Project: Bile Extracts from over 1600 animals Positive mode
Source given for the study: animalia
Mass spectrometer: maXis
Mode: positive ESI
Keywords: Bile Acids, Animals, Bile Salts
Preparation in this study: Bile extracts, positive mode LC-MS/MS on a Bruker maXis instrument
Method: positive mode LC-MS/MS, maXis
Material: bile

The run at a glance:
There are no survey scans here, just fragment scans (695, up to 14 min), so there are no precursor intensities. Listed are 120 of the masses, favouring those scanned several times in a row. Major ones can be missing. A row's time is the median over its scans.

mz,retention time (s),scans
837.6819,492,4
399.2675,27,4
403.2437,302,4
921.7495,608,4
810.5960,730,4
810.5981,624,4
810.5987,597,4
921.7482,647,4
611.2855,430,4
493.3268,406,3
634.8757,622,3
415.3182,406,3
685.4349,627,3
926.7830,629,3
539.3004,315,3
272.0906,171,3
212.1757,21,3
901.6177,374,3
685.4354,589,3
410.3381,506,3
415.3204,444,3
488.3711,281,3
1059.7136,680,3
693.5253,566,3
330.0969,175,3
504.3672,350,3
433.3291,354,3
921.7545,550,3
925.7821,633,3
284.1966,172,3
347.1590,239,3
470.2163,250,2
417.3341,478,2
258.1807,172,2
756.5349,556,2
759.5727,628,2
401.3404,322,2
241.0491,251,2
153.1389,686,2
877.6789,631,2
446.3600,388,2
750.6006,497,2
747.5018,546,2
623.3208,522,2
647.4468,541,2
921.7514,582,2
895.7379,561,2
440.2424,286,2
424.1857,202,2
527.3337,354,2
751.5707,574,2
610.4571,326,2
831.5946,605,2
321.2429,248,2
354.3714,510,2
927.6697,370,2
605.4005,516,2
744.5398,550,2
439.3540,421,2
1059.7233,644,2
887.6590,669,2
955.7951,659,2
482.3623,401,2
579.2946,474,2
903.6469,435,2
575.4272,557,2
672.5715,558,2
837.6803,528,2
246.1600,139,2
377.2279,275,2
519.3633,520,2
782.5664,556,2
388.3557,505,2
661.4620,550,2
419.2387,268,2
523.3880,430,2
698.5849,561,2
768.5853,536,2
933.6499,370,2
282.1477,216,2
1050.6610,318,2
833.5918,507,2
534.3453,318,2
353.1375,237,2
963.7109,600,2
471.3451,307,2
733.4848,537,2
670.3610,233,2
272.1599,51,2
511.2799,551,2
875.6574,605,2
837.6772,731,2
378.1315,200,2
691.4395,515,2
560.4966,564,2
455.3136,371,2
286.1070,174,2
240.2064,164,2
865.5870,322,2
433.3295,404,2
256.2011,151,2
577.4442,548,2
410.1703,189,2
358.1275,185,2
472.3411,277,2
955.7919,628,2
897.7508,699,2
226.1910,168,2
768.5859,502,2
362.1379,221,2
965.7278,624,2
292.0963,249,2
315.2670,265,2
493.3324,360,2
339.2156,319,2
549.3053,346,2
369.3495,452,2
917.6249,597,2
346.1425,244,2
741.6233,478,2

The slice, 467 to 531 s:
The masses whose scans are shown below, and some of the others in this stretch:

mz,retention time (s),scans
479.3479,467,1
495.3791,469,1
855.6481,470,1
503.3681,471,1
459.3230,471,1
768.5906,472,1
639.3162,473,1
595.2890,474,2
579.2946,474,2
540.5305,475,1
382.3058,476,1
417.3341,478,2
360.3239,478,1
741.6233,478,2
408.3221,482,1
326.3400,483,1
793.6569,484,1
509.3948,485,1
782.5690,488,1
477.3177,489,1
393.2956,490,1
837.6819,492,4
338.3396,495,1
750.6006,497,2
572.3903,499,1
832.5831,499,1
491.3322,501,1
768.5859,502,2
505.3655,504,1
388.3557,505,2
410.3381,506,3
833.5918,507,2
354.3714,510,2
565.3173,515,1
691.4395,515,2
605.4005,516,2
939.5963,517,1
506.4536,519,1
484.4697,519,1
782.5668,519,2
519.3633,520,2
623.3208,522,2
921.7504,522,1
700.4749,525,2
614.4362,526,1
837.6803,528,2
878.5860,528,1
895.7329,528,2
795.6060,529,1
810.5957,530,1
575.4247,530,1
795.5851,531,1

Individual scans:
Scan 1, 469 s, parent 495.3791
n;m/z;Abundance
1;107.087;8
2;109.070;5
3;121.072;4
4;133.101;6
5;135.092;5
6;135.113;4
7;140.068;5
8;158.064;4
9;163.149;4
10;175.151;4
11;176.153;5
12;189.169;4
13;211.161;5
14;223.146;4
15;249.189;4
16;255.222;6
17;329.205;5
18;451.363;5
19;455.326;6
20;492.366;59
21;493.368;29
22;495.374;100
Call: Small ions: 163.149 C12H19+, 133.101 C10H13+. No formula scored well. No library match.

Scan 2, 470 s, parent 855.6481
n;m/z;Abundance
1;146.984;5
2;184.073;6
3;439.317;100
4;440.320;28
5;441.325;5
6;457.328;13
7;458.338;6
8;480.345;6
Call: Ion formula C54H88NaO6+; adduct and structure open. Estimated probability 0.97.

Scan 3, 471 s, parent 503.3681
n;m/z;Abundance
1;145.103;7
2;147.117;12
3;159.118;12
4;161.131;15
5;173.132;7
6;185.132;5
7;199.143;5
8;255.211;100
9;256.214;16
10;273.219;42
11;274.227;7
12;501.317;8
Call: Small ions: 147.117 C11H15+. No formula scored well. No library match. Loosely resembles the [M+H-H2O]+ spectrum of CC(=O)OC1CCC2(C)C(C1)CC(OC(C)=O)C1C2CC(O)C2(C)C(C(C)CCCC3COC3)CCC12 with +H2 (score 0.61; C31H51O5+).

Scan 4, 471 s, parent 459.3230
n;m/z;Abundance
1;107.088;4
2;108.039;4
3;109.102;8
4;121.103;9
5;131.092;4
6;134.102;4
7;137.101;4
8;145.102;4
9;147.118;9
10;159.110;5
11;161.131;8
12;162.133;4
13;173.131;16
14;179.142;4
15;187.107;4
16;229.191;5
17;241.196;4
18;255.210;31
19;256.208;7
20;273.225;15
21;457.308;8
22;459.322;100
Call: Small ions: 145.102 C11H13+, 109.102 C8H13+. No formula scored well. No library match.

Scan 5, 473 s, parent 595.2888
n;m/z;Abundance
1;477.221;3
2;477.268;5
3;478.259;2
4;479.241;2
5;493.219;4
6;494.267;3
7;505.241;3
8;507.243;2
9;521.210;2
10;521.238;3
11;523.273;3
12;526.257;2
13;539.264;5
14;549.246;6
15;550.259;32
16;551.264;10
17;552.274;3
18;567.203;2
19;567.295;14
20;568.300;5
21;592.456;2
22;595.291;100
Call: Losses from the precursor: CO to 567.295, C2H6O to 549.246. No formula scored well. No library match.

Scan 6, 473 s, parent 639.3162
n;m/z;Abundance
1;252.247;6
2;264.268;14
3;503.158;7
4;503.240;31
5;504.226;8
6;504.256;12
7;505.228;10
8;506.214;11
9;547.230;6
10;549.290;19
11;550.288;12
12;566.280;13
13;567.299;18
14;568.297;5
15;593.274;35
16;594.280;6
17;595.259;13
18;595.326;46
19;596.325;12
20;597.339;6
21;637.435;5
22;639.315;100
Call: Losses from the precursor: CO2 to 595.326, C2H6O to 593.274. No formula scored well. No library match.

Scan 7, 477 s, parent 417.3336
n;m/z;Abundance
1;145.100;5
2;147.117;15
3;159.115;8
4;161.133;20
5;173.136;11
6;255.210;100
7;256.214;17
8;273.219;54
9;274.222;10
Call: C27H44O3, [M+H]+: Tigogenin or an isomer (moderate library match). CC1CCC2(OC1)OC1CC3C4CCC5CC(O)CCC5(C)C4CCC3(C)C1C2C.
Peaks: 145.100: C11H13+; 147.117: C11H15+; 159.115: C12H15+; 161.133: C12H17+; 255.210: C19H27+; 273.219: C19H29O+

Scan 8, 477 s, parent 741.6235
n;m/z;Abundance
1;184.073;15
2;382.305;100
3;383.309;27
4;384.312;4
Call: Best ion formula, uncertain: C43H86N2O5P+. Estimated probability 0.54.
Peaks: 184.073: C5H15NO4P+; 382.305: C19H45NO4P+

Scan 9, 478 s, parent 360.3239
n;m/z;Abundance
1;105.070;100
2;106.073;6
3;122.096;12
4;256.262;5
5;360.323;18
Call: Likely C16 0 N-Acyl 2-phenylethylamine, CCCCCCCCCCCCCCCC(=O)NCCc1ccccc1 or a close isomer (C24H41NO, [M+H]+). Estimated probability 0.80. Likely class: Fatty Acyls.
Peaks: 105.070: C8H9+; 122.096: C8H12N+; 256.262: C16H34NO+; 360.323: C24H42NO+ precursor

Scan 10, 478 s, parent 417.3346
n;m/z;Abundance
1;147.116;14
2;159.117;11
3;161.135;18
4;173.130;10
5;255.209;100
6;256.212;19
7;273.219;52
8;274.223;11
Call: Formula C27H44O3, ion [M+H]+. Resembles Tigogenin (CC1CCC2(OC1)OC1CC3C4CCC5CC(O)CCC5(C)C4CCC3(C)C1C2C) but not peak for peak; possibly an isomer.
Peaks: 147.116: C11H15+; 159.117: C12H15+; 173.130: C13H17+; 255.209: C19H27+; 273.219: C19H29O+

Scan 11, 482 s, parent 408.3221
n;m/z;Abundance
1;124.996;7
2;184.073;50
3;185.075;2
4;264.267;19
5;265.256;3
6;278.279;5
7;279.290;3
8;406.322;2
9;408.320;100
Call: Ion formula C21H47NO4P+; adduct and structure open. Estimated probability 0.94.
Peaks: 184.073: C5H15NO4P+; 264.267: C18H34N+; 408.320: C21H47NO4P+ precursor

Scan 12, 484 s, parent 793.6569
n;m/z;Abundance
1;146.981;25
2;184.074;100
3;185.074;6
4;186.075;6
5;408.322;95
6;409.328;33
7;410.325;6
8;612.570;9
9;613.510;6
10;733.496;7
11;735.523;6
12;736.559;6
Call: Best ion formula, uncertain: C47H90N2O5P+. Estimated probability 0.76.
Peaks: 612.570: C41H74NO2+; 613.510: C35H70N2O4P+

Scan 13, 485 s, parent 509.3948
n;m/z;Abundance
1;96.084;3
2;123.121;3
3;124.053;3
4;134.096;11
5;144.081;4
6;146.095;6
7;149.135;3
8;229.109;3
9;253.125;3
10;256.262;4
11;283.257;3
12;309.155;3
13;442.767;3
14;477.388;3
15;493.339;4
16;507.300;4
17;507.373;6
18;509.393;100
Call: Small ions: 144.081 C10H10N+, 134.096 C9H12N+. No formula scored well. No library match.

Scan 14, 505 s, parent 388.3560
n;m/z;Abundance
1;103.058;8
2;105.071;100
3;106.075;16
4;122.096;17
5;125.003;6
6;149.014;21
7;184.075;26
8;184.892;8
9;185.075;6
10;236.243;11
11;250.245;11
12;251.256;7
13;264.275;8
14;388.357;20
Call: Likely formula C26H45NO ([M+H]+, ion C26H46NO+).

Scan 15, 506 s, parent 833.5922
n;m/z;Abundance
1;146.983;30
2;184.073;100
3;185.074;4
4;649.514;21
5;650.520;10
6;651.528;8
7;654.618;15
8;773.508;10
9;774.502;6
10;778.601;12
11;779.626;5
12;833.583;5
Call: Tentatively the lipid PC 40:7 (C48H82NO8P, [M+H]+). What was isolated is the M+1 isotope of that ion. Estimated probability 0.55.

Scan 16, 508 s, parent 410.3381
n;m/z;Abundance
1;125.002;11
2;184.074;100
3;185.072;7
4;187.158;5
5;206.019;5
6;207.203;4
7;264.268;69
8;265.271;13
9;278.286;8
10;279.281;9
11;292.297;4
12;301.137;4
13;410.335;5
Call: Elutes with scan 14, and together they fit one molecule, C26H45NO, as [M+H]+ there and [M+Na]+ here. Without that clue: Ranked ion formulas (unconfirmed): C28H44NO+, score 0.71. Top candidate: [M+H]+ of C28H43NO. If C28H44NO+: assigned ions: 292.297 C20H38N+, 278.286 C19H36N+, 264.268 C18H34N+. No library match.

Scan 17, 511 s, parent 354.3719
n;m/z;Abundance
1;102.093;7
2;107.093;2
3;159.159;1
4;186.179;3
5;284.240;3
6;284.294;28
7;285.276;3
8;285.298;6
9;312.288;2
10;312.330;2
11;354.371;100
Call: Likely amylamine-C18:0, CCCCCCCCCCCCCCCCCC(=O)NCCCCC or a close isomer (C23H47NO, [M+H]+). Estimated probability 0.79.
Ranked candidates for C23H47NO [M+H]+: amylamine-C18:0, CCCCCCCCCCCCCCCCCC(=O)NCCCCC 43%; N-(3-methylbutyl)octadecanamide, CCCCCCCCCCCCCCCCCC(=O)NCCC(C)C 8%; N-octadecylpentanamide, CCCCCCCCCCCCCCCCCCNC(=O)CCCC 8%; N-pentan-3-yloctadecanamide, CCCCCCCCCCCCCCCCCC(=O)NC(CC)CC 3%; not listed 38%
Peaks: 284.294: C18H38NO+; 354.371: C23H48NO+ precursor

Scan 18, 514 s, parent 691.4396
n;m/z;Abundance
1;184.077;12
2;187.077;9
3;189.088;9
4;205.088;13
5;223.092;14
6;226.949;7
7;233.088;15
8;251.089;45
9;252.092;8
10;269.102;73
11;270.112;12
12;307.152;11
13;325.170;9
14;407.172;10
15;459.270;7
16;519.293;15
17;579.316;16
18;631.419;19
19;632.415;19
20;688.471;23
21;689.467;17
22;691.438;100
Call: Losses from the precursor: C2H4O2 to 631.419. No formula scored well. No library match.

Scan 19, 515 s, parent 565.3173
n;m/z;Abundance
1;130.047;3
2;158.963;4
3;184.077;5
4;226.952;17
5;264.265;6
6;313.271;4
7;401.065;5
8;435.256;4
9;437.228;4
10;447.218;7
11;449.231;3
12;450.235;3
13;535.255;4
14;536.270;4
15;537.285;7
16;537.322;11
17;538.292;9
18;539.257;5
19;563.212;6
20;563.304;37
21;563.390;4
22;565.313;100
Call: Losses from the precursor: CO to 537.322, C2H4 to 537.285. No formula scored well. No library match.

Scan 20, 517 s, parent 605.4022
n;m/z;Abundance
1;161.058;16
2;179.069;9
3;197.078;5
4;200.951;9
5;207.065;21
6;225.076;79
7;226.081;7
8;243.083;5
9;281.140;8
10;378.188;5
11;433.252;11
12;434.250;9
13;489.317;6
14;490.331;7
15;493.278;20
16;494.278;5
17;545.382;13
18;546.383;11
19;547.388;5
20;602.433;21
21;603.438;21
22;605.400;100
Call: Best ion formula, uncertain: C33H58NaO8+. Estimated probability 0.58.
Peaks: 197.078: C8H14NaO4+; 207.065: C11H11O4+; 225.076: C11H13O5+; 243.083: C9H16NaO6+; 281.140: C15H21O5+; 433.252: C23H38NaO6+; 489.317: C27H46NaO6+; 493.278: C25H42NaO8+; 605.400: C33H58NaO8+ precursor

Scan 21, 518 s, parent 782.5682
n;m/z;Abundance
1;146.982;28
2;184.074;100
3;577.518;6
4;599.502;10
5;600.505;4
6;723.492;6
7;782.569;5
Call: C42H82NO8P, [M+Na]+: PC 34:1 or an isomer (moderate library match).
Peaks: 146.982: C2H5NaO4P+; 723.492: C39H73NaO8P+; 782.569: C42H82NNaO8P+ precursor

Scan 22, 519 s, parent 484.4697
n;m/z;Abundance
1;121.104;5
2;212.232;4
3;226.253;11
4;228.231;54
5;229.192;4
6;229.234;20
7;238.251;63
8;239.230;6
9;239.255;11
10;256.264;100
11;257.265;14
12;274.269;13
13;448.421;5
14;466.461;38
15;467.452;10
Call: Losses from the precursor: H2O to 466.461. Ranked ion formulas (unconfirmed): C30H62NO3+, score 0.93. Top candidate: [M+H]+ of C30H61NO3. If C30H62NO3+: peaks explained: 466.461 C30H60NO2+, 256.264 C16H34NO+, 238.251 C16H32N+, 228.231 C14H30NO+, 226.253 C15H32N+. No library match.

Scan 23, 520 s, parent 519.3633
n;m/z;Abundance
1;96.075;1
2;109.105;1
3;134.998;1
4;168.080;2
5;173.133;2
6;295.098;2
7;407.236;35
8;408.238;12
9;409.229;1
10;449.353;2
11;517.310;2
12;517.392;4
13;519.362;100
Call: Likely formula C29H52O6 ([M+Na]+, ion C29H52NaO6+). This scan alone may not settle the call. Estimated probability 0.77.
Peaks: 173.133: C13H17+; 407.236: C21H36NaO6+; 519.362: C29H52NaO6+ precursor

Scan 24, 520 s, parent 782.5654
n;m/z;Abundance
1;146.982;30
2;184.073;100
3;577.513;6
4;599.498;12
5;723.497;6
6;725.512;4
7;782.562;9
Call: Ion formula C42H82NNaO8P+; adduct and structure open. Estimated probability 0.97. Likely class: Glycerophospholipids.
Peaks: 146.982: C2H5NaO4P+; 723.497: C39H73NaO8P+; 725.512: C39H75NaO8P+; 782.562: C42H82NNaO8P+ precursor

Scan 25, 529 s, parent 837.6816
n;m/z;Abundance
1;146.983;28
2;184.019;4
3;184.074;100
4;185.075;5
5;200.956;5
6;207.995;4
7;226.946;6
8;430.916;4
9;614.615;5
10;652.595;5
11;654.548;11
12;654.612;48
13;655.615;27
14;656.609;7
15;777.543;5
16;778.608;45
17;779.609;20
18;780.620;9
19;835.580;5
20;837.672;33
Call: Best ion formula, uncertain: C47H95N2NaO6P+. Estimated probability 0.74.
Peaks: 146.983: C4H4O4P+; 614.615: C40H81NNaO+; 778.608: C44H86NNaO6P+; 780.620: C44H88NNaO6P+; 837.672: C47H95N2NaO6P+ precursor

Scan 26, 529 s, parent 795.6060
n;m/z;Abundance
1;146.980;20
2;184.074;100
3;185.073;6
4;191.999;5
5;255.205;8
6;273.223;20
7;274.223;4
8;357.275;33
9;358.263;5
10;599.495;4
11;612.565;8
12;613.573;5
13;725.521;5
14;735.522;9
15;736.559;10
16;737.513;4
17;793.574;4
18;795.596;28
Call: Tentatively the lipid PC O-38:5 (C46H84NO7P, [M+H]+). What was isolated is the M+1 isotope of that ion. Estimated probability 0.64.

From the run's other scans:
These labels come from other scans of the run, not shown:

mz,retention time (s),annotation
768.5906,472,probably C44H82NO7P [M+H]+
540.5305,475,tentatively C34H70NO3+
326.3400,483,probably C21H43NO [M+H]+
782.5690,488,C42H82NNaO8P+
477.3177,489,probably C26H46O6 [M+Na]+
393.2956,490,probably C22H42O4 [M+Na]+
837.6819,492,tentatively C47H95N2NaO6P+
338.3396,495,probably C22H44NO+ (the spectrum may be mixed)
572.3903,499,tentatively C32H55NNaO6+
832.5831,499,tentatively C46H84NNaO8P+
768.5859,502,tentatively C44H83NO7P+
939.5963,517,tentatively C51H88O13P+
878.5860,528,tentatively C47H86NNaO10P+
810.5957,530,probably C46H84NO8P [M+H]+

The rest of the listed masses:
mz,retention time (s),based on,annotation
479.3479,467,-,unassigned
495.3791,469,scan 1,unassigned
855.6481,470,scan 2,C54H88NaO6+
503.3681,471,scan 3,unassigned
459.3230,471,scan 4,unassigned
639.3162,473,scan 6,unassigned
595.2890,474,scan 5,unassigned
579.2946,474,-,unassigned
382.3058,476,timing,probably [M+Na]+ of the molecule that gives 360.3239 (likely C16 0 N-Acyl 2-phenylethylamine or an isomer)
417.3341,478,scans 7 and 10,"tentatively Tigogenin or an isomer, C27H44O3 [M+H]+"
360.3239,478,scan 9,"likely C16 0 N-Acyl 2-phenylethylamine or an isomer, C24H41NO [M+H]+"
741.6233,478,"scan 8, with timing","tentatively C43H86N2O5P+, though it may just be [2M+Na]+ of the molecule that gives 360.3239 (likely C16 0 N-Acyl 2-phenylethylamine or an isomer)"
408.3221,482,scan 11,C21H47NO4P+
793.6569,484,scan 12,tentatively C47H90N2O5P+
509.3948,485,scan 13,unassigned
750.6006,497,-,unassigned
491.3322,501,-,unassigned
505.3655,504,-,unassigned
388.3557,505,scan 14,probably C26H45NO [M+H]+
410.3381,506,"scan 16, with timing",probably [M+Na]+ of the molecule that gives 388.3557 (C26H45NO)
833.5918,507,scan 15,perhaps an isotope peak of C48H83NO8P+
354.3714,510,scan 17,"likely amylamine-C18:0 or an isomer, C23H47NO [M+H]+"
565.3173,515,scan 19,unassigned
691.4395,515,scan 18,unassigned
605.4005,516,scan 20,tentatively C33H58NaO8+
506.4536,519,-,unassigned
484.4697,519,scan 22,unassigned
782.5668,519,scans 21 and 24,"tentatively PC 34:1 or an isomer, C42H82NO8P [M+Na]+"
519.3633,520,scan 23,probably C29H52O6 [M+Na]+
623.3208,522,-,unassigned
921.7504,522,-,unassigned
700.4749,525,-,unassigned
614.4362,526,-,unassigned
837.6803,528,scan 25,tentatively C47H95N2NaO6P+
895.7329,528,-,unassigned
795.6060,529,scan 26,perhaps an isotope peak of C46H85NO7P+
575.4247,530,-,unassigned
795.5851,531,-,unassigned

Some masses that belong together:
- At 478 s, 2 masses probably come from one molecule, likely C16 0 N-Acyl 2-phenylethylamine or an isomer (C24H41NO): 360.3239 [M+H]+ and 382.3058 [M+Na]+.
- At 505 s, 2 masses probably come from one molecule, C26H45NO: 388.3557 [M+H]+ and 410.3381 [M+Na]+.